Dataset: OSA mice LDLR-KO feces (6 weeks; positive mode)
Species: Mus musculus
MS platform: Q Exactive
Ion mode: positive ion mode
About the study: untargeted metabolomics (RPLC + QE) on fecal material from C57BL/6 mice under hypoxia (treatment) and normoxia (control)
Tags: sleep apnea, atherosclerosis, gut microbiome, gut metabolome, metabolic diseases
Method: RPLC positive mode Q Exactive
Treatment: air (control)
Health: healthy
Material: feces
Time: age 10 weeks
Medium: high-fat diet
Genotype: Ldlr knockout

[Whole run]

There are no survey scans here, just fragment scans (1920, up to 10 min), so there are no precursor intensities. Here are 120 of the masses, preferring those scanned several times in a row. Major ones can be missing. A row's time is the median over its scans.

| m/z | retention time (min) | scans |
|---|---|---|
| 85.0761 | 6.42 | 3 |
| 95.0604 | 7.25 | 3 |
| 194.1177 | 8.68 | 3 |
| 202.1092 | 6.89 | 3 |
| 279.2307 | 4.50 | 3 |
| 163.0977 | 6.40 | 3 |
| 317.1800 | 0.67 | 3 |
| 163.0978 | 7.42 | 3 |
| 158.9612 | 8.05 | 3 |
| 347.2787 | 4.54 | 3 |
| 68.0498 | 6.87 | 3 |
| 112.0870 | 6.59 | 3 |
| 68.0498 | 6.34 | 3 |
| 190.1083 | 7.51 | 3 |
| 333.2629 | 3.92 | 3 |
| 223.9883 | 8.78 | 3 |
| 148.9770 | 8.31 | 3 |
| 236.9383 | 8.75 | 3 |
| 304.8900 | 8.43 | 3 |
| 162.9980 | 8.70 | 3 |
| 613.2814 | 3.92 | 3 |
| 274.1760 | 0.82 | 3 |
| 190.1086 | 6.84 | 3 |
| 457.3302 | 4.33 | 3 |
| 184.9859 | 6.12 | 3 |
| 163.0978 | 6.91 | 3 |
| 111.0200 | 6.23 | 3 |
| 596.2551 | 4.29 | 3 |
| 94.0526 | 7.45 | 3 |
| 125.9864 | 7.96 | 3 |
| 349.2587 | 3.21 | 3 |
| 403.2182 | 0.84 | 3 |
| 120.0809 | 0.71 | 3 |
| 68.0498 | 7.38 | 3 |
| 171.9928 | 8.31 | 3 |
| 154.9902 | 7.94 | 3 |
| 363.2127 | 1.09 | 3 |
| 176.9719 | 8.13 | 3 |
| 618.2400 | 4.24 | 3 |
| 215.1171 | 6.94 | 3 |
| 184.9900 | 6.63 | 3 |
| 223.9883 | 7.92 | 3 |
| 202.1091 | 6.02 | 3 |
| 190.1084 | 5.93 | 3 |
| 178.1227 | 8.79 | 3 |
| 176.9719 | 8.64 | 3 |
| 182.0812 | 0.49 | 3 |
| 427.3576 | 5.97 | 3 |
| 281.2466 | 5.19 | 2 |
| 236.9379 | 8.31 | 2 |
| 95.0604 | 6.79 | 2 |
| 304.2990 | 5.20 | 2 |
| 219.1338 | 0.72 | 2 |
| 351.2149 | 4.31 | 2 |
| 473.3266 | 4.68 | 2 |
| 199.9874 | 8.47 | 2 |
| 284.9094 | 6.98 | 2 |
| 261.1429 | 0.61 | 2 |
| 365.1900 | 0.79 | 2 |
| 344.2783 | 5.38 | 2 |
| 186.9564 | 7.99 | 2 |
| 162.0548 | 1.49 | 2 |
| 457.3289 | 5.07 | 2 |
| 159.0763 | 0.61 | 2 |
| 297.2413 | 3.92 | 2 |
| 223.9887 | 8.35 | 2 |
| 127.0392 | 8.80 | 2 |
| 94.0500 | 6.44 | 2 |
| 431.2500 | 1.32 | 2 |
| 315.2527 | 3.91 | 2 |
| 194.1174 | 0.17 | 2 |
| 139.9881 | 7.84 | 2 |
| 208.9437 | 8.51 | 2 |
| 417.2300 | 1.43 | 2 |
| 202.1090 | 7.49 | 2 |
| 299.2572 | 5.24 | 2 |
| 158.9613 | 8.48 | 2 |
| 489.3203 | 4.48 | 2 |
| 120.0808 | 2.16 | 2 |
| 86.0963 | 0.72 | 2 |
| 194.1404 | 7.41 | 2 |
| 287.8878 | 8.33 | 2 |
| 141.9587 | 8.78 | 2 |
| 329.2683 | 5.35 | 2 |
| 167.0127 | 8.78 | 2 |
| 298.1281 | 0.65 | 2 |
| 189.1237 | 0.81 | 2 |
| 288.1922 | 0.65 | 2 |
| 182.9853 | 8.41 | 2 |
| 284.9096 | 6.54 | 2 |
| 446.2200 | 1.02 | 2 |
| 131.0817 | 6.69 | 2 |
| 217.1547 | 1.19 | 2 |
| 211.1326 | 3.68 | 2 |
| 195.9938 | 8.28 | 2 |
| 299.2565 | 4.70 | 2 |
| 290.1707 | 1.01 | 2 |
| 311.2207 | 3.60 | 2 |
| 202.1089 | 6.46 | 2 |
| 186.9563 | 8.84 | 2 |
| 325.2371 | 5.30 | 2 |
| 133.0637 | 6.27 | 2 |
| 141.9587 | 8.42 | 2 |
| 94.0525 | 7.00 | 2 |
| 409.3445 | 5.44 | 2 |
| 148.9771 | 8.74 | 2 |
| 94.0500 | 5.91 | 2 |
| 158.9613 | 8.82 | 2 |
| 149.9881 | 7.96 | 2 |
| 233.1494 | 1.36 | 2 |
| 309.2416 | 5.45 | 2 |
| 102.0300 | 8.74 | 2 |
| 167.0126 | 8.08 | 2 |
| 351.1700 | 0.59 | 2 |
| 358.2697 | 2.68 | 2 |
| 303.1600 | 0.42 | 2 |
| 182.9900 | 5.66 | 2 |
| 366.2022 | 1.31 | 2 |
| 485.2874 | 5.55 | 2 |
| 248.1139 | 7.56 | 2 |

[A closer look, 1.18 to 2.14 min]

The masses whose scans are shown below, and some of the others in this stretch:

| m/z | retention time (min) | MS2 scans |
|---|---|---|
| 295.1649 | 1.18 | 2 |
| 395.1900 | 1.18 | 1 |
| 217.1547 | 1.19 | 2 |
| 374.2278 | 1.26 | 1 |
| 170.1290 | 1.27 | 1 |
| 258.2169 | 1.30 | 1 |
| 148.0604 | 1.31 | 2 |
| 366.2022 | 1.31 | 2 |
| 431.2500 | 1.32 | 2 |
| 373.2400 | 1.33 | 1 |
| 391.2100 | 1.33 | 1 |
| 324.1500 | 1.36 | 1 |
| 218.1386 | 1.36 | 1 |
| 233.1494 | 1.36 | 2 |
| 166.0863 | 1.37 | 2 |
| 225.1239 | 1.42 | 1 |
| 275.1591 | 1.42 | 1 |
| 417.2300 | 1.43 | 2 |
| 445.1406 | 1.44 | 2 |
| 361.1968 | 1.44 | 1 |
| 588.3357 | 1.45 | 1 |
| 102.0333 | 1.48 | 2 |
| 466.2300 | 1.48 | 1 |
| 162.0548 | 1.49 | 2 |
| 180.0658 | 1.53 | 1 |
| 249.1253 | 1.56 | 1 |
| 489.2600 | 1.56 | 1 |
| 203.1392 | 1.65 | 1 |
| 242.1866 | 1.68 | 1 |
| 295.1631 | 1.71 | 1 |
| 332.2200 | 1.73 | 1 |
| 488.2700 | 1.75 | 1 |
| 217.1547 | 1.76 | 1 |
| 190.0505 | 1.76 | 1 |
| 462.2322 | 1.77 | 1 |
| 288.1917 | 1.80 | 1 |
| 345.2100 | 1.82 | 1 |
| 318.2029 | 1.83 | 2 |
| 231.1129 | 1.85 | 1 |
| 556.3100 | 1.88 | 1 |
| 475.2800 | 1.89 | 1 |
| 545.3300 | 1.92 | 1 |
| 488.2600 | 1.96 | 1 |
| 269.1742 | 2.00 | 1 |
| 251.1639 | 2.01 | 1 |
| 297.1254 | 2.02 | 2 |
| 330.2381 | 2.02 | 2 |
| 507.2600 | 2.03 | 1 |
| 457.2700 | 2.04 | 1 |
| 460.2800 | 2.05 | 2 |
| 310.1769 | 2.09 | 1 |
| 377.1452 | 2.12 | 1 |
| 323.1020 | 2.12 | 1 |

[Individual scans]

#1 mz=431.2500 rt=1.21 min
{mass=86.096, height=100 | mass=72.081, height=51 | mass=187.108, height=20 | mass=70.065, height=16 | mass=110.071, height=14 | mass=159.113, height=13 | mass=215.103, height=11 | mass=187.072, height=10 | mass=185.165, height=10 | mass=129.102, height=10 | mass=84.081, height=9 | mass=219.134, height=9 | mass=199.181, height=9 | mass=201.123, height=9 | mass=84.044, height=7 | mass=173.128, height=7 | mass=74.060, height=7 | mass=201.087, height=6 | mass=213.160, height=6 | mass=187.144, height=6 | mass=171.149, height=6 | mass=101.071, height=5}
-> [M+H]+ of C19H34N4O7; a weak lead is CCC(C)C(N)C(=O)NC(C)C(=O)NC(C(=O)NC(CCC(=O)O)C(=O)O)C(C)C or something close to it. Confidence 0.51.
Fragment ions: m/z 70.065 C4H8N+; m/z 72.081 C4H10N+; m/z 74.060 C3H8NO+; m/z 84.044 C4H6NO+; m/z 84.081 C5H10N+; m/z 86.096 C5H12N+; m/z 101.071 C4H9N2O+; m/z 110.071 C5H8N3+; m/z 129.102 C6H13N2O+; m/z 159.113 C7H15N2O2+; m/z 171.149 C9H19N2O+; m/z 173.128 C8H17N2O2+; m/z 185.165 C10H21N2O+; m/z 187.072 C7H11N2O4+; m/z 187.108 C8H15N2O3+; m/z 187.144 C9H19N2O2+; m/z 199.181 C11H23N2O+; m/z 201.087 C8H13N2O4+; m/z 201.123 C9H17N2O3+; m/z 213.160 C11H21N2O2+; m/z 215.103 C9H15N2O4+; m/z 219.134 C9H19N2O4+

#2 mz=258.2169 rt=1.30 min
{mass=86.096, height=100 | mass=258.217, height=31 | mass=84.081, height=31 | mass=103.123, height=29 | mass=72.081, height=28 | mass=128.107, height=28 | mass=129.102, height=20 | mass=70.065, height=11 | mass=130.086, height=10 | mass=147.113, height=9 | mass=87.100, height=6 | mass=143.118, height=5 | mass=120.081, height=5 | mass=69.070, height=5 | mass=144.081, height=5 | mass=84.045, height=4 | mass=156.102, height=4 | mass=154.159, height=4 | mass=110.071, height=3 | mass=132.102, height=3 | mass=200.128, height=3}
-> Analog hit: isoleucyl-lysine | CCC(C)C(N)C(=O)NC(CCCCN)C(=O)O | [M+H]+ | delta -1.9793 | +CH2 -O. That gives C13H27N3O2 ([M+H]+). The link is tentative.
Fragment ions: m/z 69.070 C5H9+; m/z 70.065 C4H8N+; m/z 72.081 C4H10N+; m/z 84.045 C4H6NO+; m/z 84.081 C5H10N+; m/z 86.096 C5H12N+; m/z 120.081 C8H10N+; m/z 128.107 C7H14NO+; m/z 129.102 C6H13N2O+; m/z 130.086 C6H12NO2+; m/z 132.102 C6H14NO2+; m/z 143.118 C7H15N2O+; m/z 147.113 C6H15N2O2+; m/z 258.217 C13H28N3O2+ (precursor)

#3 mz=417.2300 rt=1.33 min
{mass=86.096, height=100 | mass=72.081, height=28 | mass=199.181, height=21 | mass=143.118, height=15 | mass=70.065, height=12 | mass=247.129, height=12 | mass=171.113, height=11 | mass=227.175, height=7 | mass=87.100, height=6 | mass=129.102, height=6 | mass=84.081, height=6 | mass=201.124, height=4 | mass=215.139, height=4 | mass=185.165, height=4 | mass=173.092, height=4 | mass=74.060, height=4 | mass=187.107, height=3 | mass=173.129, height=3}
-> C18H33N4O7+; most likely C18H32N4O7 as [M+H]+. No structure assigned. Confidence 0.97. Class: Polypeptides.
Fragment ions: m/z 70.065 C4H8N+; m/z 72.081 C4H10N+; m/z 84.081 C5H10N+; m/z 86.096 C5H12N+; m/z 129.102 C6H13N2O+; m/z 143.118 C7H15N2O+; m/z 171.113 C8H15N2O2+; m/z 199.181 C11H23N2O+; m/z 227.175 C12H23N2O2+; m/z 247.129 C10H19N2O5+

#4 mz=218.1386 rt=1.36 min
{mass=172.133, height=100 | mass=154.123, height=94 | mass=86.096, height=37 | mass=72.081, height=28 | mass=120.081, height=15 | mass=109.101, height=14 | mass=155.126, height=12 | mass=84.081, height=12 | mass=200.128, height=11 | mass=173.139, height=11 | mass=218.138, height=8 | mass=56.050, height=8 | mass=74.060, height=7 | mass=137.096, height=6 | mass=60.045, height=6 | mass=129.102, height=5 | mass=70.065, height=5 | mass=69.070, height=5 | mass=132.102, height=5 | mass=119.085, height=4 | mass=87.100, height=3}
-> Ion formula C10H20NO4+; adduct and structure open. Confidence 1.00. Class: Carboxylic acids and derivatives.
Fragment ions: m/z 56.050 C3H6N+; m/z 60.045 C2H6NO+; m/z 69.070 C5H9+; m/z 70.065 C4H8N+; m/z 72.081 C4H10N+; m/z 74.060 C3H8NO+; m/z 84.081 C5H10N+; m/z 86.096 C5H12N+; m/z 109.101 C8H13+; m/z 120.081 C8H10N+; m/z 132.102 C6H14NO2+; m/z 137.096 C9H13O+; m/z 154.123 C9H16NO+; m/z 172.133 C9H18NO2+; m/z 200.128 C10H18NO3+; m/z 218.138 C10H20NO4+ (precursor)

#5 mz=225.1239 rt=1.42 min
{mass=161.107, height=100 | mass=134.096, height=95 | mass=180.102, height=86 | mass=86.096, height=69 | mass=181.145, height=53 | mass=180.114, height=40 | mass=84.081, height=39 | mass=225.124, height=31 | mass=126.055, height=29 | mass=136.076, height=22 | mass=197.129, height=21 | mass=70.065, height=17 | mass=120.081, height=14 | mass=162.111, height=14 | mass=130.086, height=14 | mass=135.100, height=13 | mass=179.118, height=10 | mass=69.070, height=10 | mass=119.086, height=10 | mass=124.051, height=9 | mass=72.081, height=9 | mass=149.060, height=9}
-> C11H17N2O3+; most likely C11H16N2O3 as [M+H]+. No structure assigned. Confidence 0.79.
Fragment ions: m/z 69.070 C5H9+; m/z 70.065 C4H8N+; m/z 72.081 C4H10N+; m/z 84.081 C5H10N+; m/z 86.096 C5H12N+; m/z 119.086 C9H11+; m/z 120.081 C8H10N+; m/z 126.055 C6H8NO2+; m/z 130.086 C6H12NO2+; m/z 134.096 C9H12N+; m/z 136.076 C8H10NO+; m/z 149.060 C9H9O2+; m/z 161.107 C10H13N2+; m/z 179.118 C10H15N2O+; m/z 180.102 C10H14NO2+; m/z 197.129 C10H17N2O2+; m/z 225.124 C11H17N2O3+ (precursor)

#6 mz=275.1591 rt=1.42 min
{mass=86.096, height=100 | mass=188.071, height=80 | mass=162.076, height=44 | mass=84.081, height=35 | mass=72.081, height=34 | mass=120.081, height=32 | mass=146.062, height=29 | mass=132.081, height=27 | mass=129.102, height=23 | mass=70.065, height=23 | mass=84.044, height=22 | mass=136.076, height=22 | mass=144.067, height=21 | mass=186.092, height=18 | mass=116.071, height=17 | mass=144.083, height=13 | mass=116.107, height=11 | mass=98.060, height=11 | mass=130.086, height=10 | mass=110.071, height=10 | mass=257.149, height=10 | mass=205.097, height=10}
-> C12H23N2O5+; most likely C12H22N2O5 as [M+H]+. No structure assigned. Confidence 0.97.
Fragment ions: m/z 70.065 C4H8N+; m/z 72.081 C4H10N+; m/z 84.044 C4H6NO+; m/z 84.081 C5H10N+; m/z 86.096 C5H12N+; m/z 98.060 C5H8NO+; m/z 116.071 C5H10NO2+; m/z 116.107 C6H14NO+; m/z 120.081 C8H10N+; m/z 129.102 C6H13N2O+; m/z 130.086 C6H12NO2+; m/z 132.081 C9H10N+; m/z 136.076 C8H10NO+; m/z 162.076 C6H12NO4+; m/z 186.092 C12H12NO+; m/z 205.097 C11H13N2O2+; m/z 257.149 C12H21N2O4+

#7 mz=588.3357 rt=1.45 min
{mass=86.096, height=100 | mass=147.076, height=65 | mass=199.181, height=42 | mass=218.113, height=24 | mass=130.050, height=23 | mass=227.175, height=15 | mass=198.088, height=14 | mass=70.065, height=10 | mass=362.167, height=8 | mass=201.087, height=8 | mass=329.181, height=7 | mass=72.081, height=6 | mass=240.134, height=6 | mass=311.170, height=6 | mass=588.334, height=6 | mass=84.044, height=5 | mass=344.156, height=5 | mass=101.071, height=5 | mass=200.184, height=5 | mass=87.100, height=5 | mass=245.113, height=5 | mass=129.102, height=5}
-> C25H46N7O9+; most likely C25H45N7O9 as [M+H]+. No structure assigned. Confidence 0.92.
Fragment ions: m/z 70.065 C4H8N+; m/z 72.081 C4H10N+; m/z 84.044 C4H6NO+; m/z 86.096 C5H12N+; m/z 101.071 C4H9N2O+; m/z 129.102 C6H13N2O+; m/z 130.050 C5H8NO3+; m/z 147.076 C5H11N2O3+; m/z 198.088 C8H12N3O3+; m/z 199.181 C11H23N2O+; m/z 227.175 C12H23N2O2+; m/z 240.134 C11H18N3O3+; m/z 344.156 C13H22N5O6+; m/z 362.167 C13H24N5O7+; m/z 588.334 C25H46N7O9+ (precursor)

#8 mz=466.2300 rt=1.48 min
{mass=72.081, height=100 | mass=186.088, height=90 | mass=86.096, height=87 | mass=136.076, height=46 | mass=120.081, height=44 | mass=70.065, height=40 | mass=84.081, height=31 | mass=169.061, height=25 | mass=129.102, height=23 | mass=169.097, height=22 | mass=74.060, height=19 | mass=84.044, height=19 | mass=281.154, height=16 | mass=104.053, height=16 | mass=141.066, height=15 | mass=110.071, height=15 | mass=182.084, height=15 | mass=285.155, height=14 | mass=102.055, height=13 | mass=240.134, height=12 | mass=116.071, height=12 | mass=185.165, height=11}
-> C21H32N5O7+; most likely C21H31N5O7 as [M+H]+. No structure assigned. Confidence 0.94.
Fragment ions: m/z 70.065 C4H8N+; m/z 72.081 C4H10N+; m/z 74.060 C3H8NO+; m/z 84.044 C4H6NO+; m/z 84.081 C5H10N+; m/z 86.096 C5H12N+; m/z 102.055 C4H8NO2+; m/z 110.071 C5H8N3+; m/z 116.071 C5H10NO2+; m/z 120.081 C8H10N+; m/z 129.102 C6H13N2O+; m/z 136.076 C8H10NO+; m/z 141.066 C6H9N2O2+; m/z 169.061 C7H9N2O3+; m/z 169.097 C8H13N2O2+; m/z 185.165 C10H21N2O+; m/z 186.088 C7H12N3O3+; m/z 240.134 C11H18N3O3+; m/z 285.155 C12H21N4O4+

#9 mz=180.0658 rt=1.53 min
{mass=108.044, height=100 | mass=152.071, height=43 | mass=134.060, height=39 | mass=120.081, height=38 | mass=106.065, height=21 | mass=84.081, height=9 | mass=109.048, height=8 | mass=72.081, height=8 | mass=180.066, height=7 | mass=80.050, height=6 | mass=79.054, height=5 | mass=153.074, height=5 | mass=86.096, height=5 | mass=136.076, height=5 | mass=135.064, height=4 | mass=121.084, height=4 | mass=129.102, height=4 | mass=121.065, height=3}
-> Ion formula C9H10NO3+; adduct and structure open. Confidence 0.99.
Fragment ions: m/z 79.054 C6H7+; m/z 80.050 C5H6N+; m/z 106.065 C7H8N+; m/z 108.044 C6H6NO+; m/z 134.060 C8H8NO+; m/z 136.076 C8H10NO+; m/z 152.071 C8H10NO2+; m/z 180.066 C9H10NO3+ (precursor)
Structure candidates, most likely first: 12% 2-[2-formyl-5-(hydroxymethyl)pyrrol-1-yl]propanoic acid, CC(C(=O)O)n1c(C=O)ccc1CO as [M+H-H2O]+ (in silico); 8% CC1C(=O)OCc2ccc(C=O)n21 as [M+H]+; 80% other

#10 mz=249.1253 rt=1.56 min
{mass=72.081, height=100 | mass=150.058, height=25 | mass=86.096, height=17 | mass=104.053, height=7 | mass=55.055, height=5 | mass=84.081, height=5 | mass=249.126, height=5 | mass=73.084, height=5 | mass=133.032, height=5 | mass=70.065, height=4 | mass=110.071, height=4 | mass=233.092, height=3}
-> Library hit: CSCCC(NC(=O)C(N)C(C)C)C(=O)O; C10H20N2O3S; [M+H]+. A positional isomer or stereoisomer could give the same spectrum.
Fragment ions: m/z 55.055 C4H7+; m/z 70.065 C4H8N+; m/z 72.081 C4H10N+ valine immonium; m/z 84.081 C5H10N+; m/z 86.096 C5H12N+; m/z 104.053 C4H10NS+; m/z 133.032 C5H9O2S+; m/z 150.058 C5H12NO2S+; m/z 249.126 C10H21N2O3S+ (precursor)

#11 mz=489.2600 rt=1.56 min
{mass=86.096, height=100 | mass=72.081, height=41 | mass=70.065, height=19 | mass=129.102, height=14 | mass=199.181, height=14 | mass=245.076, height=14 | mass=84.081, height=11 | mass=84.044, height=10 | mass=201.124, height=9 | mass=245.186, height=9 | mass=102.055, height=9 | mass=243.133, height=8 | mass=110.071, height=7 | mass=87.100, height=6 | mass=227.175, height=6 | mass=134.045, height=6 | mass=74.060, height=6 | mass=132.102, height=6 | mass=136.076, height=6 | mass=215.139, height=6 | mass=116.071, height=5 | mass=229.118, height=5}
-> Ion formula C21H37N4O9+; adduct and structure open. Confidence 0.92.
Fragment ions: m/z 70.065 C4H8N+; m/z 72.081 C4H10N+; m/z 74.060 C3H8NO+; m/z 84.044 C4H6NO+; m/z 84.081 C5H10N+; m/z 86.096 C5H12N+; m/z 102.055 C4H8NO2+; m/z 110.071 C5H8N3+; m/z 116.071 C5H10NO2+; m/z 129.102 C6H13N2O+; m/z 132.102 C6H14NO2+; m/z 134.045 C4H8NO4+; m/z 136.076 C8H10NO+; m/z 199.181 C11H23N2O+; m/z 201.124 C9H17N2O3+; m/z 215.139 C10H19N2O3+; m/z 227.175 C12H23N2O2+; m/z 229.118 C10H17N2O4+; m/z 243.133 C11H19N2O4+; m/z 245.076 C9H13N2O6+; m/z 245.186 C12H25N2O3+

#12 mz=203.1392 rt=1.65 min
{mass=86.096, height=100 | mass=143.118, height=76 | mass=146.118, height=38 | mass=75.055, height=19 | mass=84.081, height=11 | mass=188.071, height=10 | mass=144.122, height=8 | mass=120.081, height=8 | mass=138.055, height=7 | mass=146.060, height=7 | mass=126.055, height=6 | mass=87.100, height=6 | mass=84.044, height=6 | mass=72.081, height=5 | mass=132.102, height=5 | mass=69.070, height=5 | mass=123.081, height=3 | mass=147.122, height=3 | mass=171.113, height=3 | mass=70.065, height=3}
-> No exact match. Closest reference: Gly-Ile, CCC(C)C(NC(=O)CN)C(=O)O ([M+H]+ 189.1234), shifted by +14.0157 (+CH2). Formula C9H18N2O3, [M+H]+. Most simply one more CH2 (methylated form or homolog), position undetermined. The formula is firmer than the structure.
Fragment ions: m/z 69.070 C5H9+; m/z 70.065 C4H8N+; m/z 72.081 C4H10N+; m/z 75.055 C2H7N2O+; m/z 84.044 C4H6NO+; m/z 84.081 C5H10N+; m/z 86.096 C5H12N+; m/z 120.081 C8H10N+; m/z 132.102 C6H14NO2+; m/z 143.118 C7H15N2O+; m/z 146.118 C7H16NO2+; m/z 171.113 C8H15N2O2+

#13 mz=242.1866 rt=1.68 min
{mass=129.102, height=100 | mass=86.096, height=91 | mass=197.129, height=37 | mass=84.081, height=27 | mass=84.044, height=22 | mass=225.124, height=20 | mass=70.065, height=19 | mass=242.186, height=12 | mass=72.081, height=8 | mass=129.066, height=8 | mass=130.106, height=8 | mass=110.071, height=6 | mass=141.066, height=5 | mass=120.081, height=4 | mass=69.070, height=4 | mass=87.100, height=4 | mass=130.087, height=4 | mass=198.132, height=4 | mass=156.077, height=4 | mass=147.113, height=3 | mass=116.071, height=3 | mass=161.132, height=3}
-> Ion formula C12H24N3O2+; adduct and structure open. Confidence 0.98.
Fragment ions: m/z 70.065 C4H8N+; m/z 72.081 C4H10N+; m/z 84.044 C4H6NO+; m/z 84.081 C5H10N+; m/z 86.096 C5H12N+; m/z 110.071 C5H8N3+; m/z 120.081 C8H10N+; m/z 129.066 C5H9N2O2+; m/z 129.102 C6H13N2O+; m/z 141.066 C6H9N2O2+; m/z 197.129 C10H17N2O2+; m/z 242.186 C12H24N3O2+ (precursor)

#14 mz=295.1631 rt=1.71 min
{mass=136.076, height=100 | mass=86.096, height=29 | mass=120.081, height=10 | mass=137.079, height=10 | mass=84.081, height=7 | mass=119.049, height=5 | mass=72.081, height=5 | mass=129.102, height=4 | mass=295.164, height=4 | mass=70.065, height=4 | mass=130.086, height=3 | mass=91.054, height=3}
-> H-Tyr-Leu-OH, C15H22N2O4, [M+H]+, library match (level 2). SMILES CC(C)CC(NC(=O)C(N)Cc1ccc(O)cc1)C(=O)O The spectrum does not separate it from H-Tyr-Ile-OH (CCC(C)C(NC(=O)C(N)Cc1ccc(O)cc1)C(=O)O).
Fragment ions: m/z 70.065 C4H8N+; m/z 72.081 C4H10N+; m/z 84.081 C5H10N+; m/z 86.096 C5H12N+; m/z 91.054 C7H7+; m/z 119.049 C8H7O+; m/z 120.081 C8H10N+; m/z 129.102 C6H13N2O+; m/z 130.086 C6H12NO2+; m/z 136.076 C8H10NO+; m/z 295.164 C15H23N2O4+ (precursor)

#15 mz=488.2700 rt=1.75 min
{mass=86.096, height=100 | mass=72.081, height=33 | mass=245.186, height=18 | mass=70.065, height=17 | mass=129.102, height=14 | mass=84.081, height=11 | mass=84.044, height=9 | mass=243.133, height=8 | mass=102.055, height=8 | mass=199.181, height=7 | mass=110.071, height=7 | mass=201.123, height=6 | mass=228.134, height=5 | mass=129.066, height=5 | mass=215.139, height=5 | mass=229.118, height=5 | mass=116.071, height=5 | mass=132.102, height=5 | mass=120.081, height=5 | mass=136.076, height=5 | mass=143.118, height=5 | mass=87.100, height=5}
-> Ion formula C21H38N5O8+; adduct and structure open. Confidence 0.97.
Fragment ions: m/z 70.065 C4H8N+; m/z 72.081 C4H10N+; m/z 84.044 C4H6NO+; m/z 84.081 C5H10N+; m/z 86.096 C5H12N+; m/z 102.055 C4H8NO2+; m/z 110.071 C5H8N3+; m/z 116.071 C5H10NO2+; m/z 120.081 C8H10N+; m/z 129.066 C5H9N2O2+; m/z 129.102 C6H13N2O+; m/z 132.102 C6H14NO2+; m/z 136.076 C8H10NO+; m/z 143.118 C7H15N2O+; m/z 199.181 C11H23N2O+; m/z 201.123 C9H17N2O3+; m/z 215.139 C10H19N2O3+; m/z 228.134 C10H18N3O3+; m/z 229.118 C10H17N2O4+; m/z 243.133 C11H19N2O4+; m/z 245.186 C12H25N2O3+

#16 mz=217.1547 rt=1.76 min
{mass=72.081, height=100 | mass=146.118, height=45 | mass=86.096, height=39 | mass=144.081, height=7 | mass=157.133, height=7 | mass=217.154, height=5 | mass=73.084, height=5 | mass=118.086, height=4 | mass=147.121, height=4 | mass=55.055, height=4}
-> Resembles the [M+H]+ spectrum of ValylIsoleucine (CCC(C)C(NC(=O)C(N)C(C)C)C(=O)O, m/z 231.1703); the precursor differs by -CH2. That gives C10H20N2O3 ([M+H]+). Reads as one CH2 fewer (demethylated form or lower homolog). Treat the relationship as a lead only.
Fragment ions: m/z 55.055 C4H7+; m/z 72.081 C4H10N+; m/z 86.096 C5H12N+; m/z 118.086 C5H12NO2+; m/z 217.154 C10H21N2O3+ (precursor)

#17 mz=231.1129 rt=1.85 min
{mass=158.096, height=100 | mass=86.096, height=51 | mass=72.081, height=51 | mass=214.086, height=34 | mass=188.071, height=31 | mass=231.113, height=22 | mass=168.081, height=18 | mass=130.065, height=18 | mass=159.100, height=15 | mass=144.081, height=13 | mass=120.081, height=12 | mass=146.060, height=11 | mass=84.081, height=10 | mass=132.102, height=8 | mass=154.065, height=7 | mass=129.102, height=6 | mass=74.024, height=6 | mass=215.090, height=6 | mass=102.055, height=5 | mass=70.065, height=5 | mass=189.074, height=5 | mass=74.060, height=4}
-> [M+H]+ of C13H14N2O2. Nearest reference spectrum Tetrahydroharman-3-carboxylic acid, CC1NC(C(=O)O)Cc2c1[nH]c1ccccc21; the fit is partial, so an isomer is as likely.
Fragment ions: m/z 74.024 C2H4NO2+; m/z 102.055 C4H8NO2+; m/z 130.065 C9H8N+; m/z 144.081 C10H10N+; m/z 146.060 C9H8NO+; m/z 154.065 C11H8N+; m/z 158.096 C11H12N+; m/z 168.081 C12H10N+; m/z 188.071 C11H10NO2+; m/z 214.086 C13H12NO2+; m/z 231.113 C13H15N2O2+ (precursor)

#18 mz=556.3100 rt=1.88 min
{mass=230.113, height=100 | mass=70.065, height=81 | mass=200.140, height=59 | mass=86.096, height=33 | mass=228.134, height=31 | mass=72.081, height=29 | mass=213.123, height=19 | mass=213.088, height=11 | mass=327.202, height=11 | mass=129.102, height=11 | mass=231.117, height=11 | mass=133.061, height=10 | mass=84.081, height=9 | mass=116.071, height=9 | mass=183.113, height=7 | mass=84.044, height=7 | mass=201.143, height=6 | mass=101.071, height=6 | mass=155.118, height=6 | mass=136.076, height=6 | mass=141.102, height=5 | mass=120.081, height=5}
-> C24H42N7O8+; most likely C24H41N7O8 as [M+H]+. No structure assigned. Confidence 0.95.
Fragment ions: m/z 70.065 C4H8N+; m/z 72.081 C4H10N+; m/z 84.044 C4H6NO+; m/z 84.081 C5H10N+; m/z 86.096 C5H12N+; m/z 101.071 C4H9N2O+; m/z 116.071 C5H10NO2+; m/z 120.081 C8H10N+; m/z 129.102 C6H13N2O+; m/z 133.061 C4H9N2O3+; m/z 136.076 C8H10NO+; m/z 141.102 C7H13N2O+; m/z 155.118 C8H15N2O+; m/z 183.113 C9H15N2O2+; m/z 200.140 C9H18N3O2+; m/z 213.123 C10H17N2O3+; m/z 228.134 C10H18N3O3+
Structure candidates for C24H41N7O8 [M+H]+, most likely first: 12% CCC(C)C(NC(=O)C(N)CC(N)=O)C(=O)NC(C(=O)N1CCCC1C(=O)NC(CC(N)=O)C(=O)O)C(C)C (in silico); 3% CC(C)CC(NC(=O)C(N)CC(N)=O)C(=O)NC(C(=O)N1CCCC1C(=O)NC(CC(N)=O)C(=O)O)C(C)C (in silico); 85% other

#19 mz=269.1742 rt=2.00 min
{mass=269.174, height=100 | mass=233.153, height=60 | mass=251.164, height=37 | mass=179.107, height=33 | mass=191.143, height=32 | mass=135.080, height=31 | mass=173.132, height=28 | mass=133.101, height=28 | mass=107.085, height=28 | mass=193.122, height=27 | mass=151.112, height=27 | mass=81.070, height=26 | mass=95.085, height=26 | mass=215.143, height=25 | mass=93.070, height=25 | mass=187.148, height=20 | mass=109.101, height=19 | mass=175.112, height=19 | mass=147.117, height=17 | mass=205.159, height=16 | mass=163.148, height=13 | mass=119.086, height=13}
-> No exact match. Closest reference: Verrucarol, CC1=CC2OC3CC(O)C(C)(C2(CO)CC1)C31CO1 ([M+H]+ 267.1591), shifted by +2.0157 (+H2). Likely C15H24O4, observed as [M+H]+. The link is tentative.
Fragment ions: m/z 81.070 C6H9+; m/z 93.070 C7H9+; m/z 95.085 C7H11+; m/z 107.085 C8H11+; m/z 109.101 C8H13+; m/z 119.086 C9H11+; m/z 133.101 C10H13+; m/z 135.080 C9H11O+; m/z 147.117 C11H15+; m/z 163.148 C12H19+; m/z 173.132 C13H17+; m/z 175.112 C12H15O+; m/z 187.148 C14H19+; m/z 191.143 C13H19O+; m/z 205.159 C14H21O+; m/z 215.143 C15H19O+; m/z 233.153 C15H21O2+; m/z 251.164 C15H23O3+; m/z 269.174 C15H25O4+ (precursor)

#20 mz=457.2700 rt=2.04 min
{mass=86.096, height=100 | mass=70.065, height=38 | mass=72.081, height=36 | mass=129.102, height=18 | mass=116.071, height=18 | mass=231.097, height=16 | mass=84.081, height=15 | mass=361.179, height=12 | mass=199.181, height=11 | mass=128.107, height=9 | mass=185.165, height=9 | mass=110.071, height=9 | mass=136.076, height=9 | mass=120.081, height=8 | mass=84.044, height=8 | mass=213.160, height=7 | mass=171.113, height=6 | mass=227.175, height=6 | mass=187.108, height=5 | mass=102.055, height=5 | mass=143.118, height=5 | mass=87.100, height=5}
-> C21H37N4O7+; most likely C21H36N4O7 as [M+H]+. No structure assigned. Confidence 0.97.
Fragment ions: m/z 70.065 C4H8N+; m/z 72.081 C4H10N+; m/z 84.044 C4H6NO+; m/z 84.081 C5H10N+; m/z 86.096 C5H12N+; m/z 102.055 C4H8NO2+; m/z 110.071 C5H8N3+; m/z 116.071 C5H10NO2+; m/z 120.081 C8H10N+; m/z 128.107 C7H14NO+; m/z 129.102 C6H13N2O+; m/z 136.076 C8H10NO+; m/z 143.118 C7H15N2O+; m/z 171.113 C8H15N2O2+; m/z 185.165 C10H21N2O+; m/z 187.108 C8H15N2O3+; m/z 199.181 C11H23N2O+; m/z 213.160 C11H21N2O2+; m/z 227.175 C12H23N2O2+; m/z 231.097 C9H15N2O5+; m/z 361.179 C19H25N2O5+

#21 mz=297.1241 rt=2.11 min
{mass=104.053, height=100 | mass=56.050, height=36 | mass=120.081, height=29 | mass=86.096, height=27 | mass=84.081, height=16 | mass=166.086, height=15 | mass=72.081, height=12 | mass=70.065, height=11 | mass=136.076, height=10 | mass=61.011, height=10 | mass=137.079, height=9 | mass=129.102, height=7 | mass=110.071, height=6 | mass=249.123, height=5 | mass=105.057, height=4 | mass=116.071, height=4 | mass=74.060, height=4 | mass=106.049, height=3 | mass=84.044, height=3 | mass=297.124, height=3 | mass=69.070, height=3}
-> Formula C14H20N2O3S, ion [M+H]+. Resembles H-Met-Phe-OH (CSCCC(N)C(=O)NC(Cc1ccccc1)C(=O)O) but not peak for peak; possibly an isomer.
Fragment ions: m/z 56.050 C3H6N+; m/z 61.011 C2H5S+; m/z 70.065 C4H8N+; m/z 72.081 C4H10N+; m/z 74.060 C3H8NO+; m/z 84.044 C4H6NO+; m/z 84.081 C5H10N+; m/z 86.096 C5H12N+; m/z 104.053 C4H10NS+; m/z 116.071 C5H10NO2+; m/z 120.081 C8H10N+; m/z 166.086 C9H12NO2+; m/z 249.123 C13H17N2O3+; m/z 297.124 C14H21N2O3S+ (precursor)

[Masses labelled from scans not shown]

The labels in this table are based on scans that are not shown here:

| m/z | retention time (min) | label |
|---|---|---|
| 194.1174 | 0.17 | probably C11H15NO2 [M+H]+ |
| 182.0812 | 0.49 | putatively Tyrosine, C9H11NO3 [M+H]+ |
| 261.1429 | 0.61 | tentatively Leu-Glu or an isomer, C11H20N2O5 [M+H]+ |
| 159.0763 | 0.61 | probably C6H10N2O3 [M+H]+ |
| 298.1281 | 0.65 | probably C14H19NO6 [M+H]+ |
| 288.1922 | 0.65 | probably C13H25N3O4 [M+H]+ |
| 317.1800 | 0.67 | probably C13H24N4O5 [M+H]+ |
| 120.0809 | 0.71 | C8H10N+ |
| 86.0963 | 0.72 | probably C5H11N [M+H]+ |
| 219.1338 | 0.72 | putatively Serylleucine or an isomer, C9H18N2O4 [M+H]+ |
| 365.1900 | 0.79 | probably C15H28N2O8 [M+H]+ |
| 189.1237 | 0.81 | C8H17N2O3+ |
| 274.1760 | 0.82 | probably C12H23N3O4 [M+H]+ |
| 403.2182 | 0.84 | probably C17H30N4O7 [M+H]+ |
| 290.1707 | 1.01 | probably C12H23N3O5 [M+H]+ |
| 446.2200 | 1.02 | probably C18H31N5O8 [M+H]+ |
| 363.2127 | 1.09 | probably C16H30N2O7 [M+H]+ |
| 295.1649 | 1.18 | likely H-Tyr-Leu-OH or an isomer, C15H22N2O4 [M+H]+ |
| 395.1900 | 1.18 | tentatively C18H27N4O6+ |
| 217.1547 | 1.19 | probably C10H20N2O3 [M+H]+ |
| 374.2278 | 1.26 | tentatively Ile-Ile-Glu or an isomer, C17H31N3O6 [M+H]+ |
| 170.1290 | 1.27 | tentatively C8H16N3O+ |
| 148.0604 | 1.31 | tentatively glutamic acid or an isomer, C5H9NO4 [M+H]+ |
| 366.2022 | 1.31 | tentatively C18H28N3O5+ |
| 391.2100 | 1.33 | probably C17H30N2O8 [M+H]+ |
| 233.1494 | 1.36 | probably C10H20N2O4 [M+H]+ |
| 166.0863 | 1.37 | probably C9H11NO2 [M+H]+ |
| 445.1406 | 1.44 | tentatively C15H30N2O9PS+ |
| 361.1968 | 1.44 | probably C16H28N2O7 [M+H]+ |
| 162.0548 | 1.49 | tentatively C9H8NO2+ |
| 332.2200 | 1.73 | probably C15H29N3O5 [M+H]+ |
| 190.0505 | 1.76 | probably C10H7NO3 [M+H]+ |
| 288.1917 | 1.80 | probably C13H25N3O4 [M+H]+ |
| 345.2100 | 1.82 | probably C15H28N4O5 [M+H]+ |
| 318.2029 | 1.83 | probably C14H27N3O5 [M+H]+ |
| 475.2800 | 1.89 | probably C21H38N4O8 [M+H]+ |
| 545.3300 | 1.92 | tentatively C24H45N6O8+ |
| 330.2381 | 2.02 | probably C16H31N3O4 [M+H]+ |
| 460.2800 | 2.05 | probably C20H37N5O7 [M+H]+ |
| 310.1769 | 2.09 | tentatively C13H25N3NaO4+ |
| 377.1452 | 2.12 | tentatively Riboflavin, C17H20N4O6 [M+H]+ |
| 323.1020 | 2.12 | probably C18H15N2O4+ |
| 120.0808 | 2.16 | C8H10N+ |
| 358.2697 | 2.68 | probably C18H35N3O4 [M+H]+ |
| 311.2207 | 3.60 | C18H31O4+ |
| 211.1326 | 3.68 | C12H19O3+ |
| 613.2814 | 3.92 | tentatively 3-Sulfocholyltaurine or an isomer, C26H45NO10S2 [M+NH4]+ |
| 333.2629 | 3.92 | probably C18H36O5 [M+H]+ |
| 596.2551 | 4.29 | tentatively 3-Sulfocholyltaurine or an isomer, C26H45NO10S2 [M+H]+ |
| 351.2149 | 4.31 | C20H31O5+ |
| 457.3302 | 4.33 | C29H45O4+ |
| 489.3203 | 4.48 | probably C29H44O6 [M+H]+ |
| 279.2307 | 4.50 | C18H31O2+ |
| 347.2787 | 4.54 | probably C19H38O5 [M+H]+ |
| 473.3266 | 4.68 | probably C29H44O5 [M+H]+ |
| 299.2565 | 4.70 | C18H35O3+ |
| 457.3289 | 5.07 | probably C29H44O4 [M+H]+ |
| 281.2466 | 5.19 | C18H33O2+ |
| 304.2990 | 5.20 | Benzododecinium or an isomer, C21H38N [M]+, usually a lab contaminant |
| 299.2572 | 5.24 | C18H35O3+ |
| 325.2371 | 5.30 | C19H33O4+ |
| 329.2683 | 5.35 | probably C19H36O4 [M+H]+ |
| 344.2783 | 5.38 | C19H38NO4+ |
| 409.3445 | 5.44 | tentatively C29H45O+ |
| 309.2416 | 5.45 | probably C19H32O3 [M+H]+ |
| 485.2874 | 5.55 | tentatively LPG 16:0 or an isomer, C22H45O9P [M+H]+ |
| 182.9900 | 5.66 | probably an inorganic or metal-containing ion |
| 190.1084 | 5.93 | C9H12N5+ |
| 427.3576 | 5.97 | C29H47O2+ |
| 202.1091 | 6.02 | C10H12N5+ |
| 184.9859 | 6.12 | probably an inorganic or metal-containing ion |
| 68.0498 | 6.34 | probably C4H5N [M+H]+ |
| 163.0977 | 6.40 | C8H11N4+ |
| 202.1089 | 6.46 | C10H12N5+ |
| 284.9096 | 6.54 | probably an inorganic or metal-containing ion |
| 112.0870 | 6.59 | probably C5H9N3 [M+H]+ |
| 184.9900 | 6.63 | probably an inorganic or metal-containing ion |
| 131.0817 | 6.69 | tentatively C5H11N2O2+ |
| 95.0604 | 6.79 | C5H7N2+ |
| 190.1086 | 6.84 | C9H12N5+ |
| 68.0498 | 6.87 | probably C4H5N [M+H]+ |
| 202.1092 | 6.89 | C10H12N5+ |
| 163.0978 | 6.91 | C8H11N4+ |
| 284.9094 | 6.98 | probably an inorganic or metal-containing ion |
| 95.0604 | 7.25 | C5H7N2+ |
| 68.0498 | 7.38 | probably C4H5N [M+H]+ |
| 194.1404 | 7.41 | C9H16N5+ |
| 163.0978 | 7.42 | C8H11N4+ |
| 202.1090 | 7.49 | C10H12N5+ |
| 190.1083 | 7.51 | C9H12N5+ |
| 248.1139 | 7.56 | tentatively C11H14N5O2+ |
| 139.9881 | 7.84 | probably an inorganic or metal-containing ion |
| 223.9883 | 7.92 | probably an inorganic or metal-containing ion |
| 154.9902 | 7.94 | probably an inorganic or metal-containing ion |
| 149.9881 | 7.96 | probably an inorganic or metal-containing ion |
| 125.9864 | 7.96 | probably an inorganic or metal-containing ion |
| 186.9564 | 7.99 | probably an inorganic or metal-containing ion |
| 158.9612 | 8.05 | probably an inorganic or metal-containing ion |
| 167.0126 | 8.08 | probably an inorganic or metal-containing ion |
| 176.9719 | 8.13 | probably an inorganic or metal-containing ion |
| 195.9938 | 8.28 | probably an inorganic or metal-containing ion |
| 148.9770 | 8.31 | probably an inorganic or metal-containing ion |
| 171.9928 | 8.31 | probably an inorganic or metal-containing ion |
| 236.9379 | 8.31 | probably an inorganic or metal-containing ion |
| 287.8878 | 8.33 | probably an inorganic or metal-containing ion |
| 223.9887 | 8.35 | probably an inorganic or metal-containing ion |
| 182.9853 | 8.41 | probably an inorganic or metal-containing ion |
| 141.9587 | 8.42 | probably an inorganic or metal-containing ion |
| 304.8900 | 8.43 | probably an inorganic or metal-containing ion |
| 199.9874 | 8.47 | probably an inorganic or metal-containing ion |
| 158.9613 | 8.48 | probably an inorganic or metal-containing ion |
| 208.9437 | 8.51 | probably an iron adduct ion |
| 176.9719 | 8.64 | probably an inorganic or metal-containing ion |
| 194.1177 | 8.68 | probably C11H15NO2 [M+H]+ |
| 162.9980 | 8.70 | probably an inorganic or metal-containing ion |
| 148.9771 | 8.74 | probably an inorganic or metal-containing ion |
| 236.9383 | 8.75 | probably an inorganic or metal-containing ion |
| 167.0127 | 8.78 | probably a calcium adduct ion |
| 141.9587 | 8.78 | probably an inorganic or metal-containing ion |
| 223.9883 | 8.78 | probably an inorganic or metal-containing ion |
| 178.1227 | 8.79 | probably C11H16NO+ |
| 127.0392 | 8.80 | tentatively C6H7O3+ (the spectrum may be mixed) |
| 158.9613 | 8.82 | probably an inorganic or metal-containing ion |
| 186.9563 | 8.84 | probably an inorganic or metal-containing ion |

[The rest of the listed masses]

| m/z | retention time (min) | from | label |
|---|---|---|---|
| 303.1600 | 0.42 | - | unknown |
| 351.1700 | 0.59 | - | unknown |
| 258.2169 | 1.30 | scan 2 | probably C13H27N3O2 [M+H]+ |
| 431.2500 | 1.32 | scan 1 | tentatively CCC(C)C(N)C(=O)NC(C)C(=O)NC(C(=O)NC(CCC(=O)O)C(=O)O)C(C)C or an isomer, C19H34N4O7 [M+H]+ |
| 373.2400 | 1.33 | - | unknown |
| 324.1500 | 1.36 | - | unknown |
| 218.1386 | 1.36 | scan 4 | C10H20NO4+ |
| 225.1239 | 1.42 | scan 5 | probably C11H16N2O3 [M+H]+ |
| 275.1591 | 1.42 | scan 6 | probably C12H22N2O5 [M+H]+ |
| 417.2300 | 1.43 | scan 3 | probably C18H32N4O7 [M+H]+ |
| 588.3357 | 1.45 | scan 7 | probably C25H45N7O9 [M+H]+ |
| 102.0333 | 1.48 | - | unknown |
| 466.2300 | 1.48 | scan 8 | probably C21H31N5O7 [M+H]+ |
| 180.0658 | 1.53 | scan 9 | C9H10NO3+ |
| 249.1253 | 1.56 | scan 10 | putatively CSCCC(NC(=O)C(N)C(C)C)C(=O)O, C10H20N2O3S [M+H]+ |
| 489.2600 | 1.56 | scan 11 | C21H37N4O9+ |
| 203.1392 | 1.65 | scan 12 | probably C9H18N2O3 [M+H]+ |
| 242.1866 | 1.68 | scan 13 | C12H24N3O2+ |
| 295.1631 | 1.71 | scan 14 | putatively H-Tyr-Leu-OH or an isomer, C15H22N2O4 [M+H]+ |
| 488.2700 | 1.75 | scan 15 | C21H38N5O8+ |
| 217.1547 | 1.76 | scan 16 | probably C10H20N2O3 [M+H]+ |
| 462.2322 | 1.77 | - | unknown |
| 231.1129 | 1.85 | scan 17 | tentatively Tetrahydroharman-3-carboxylic acid or an isomer, C13H14N2O2 [M+H]+ |
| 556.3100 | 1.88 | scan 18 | probably C24H41N7O8 [M+H]+ |
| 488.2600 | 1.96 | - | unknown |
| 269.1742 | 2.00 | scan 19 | probably C15H24O4 [M+H]+ |
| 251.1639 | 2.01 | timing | probably [M+H-H2O]+ of the molecule that gives 269.1742 (C15H24O4) |
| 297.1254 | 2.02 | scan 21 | tentatively H-Met-Phe-OH or an isomer, C14H20N2O3S [M+H]+ |
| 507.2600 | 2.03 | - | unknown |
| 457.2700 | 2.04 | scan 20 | probably C21H36N4O7 [M+H]+ |
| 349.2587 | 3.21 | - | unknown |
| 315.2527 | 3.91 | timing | probably [M+H-H2O]+ of the molecule that gives 333.2629 (C18H36O5) |
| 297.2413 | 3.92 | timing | probably [M+H-2H2O]+ of the molecule that gives 333.2629 (C18H36O5) |
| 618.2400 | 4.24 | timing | probably [M+Na]+ of the molecule that gives 596.2551 (tentatively 3-Sulfocholyltaurine or an isomer) |
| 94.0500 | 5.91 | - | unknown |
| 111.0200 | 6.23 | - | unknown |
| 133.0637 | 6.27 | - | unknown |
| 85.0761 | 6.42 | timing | probably [M+NH4]+ of the molecule that gives 68.0498 (C4H5N) |
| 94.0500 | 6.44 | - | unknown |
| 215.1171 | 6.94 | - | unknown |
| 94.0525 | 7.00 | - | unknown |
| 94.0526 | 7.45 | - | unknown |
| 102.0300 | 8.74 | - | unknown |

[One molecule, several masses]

- At 2.00 min, 2 masses probably come from one molecule, C15H24O4: 269.1742 [M+H]+ and 251.1639 [M+H-H2O]+.
- At 3.92 min, 3 masses probably come from one molecule, C18H36O5: 333.2629 [M+H]+, 315.2527 [M+H-H2O]+ and 297.2413 [M+H-2H2O]+.
- At 4.29 min, 2 masses probably come from one molecule, tentatively 3-Sulfocholyltaurine or an isomer (C26H45NO10S2): 596.2551 [M+H]+ and 618.2400 [M+Na]+.
- At 6.34 min, 2 masses probably come from one molecule, C4H5N: 68.0498 [M+H]+ and 85.0761 [M+NH4]+.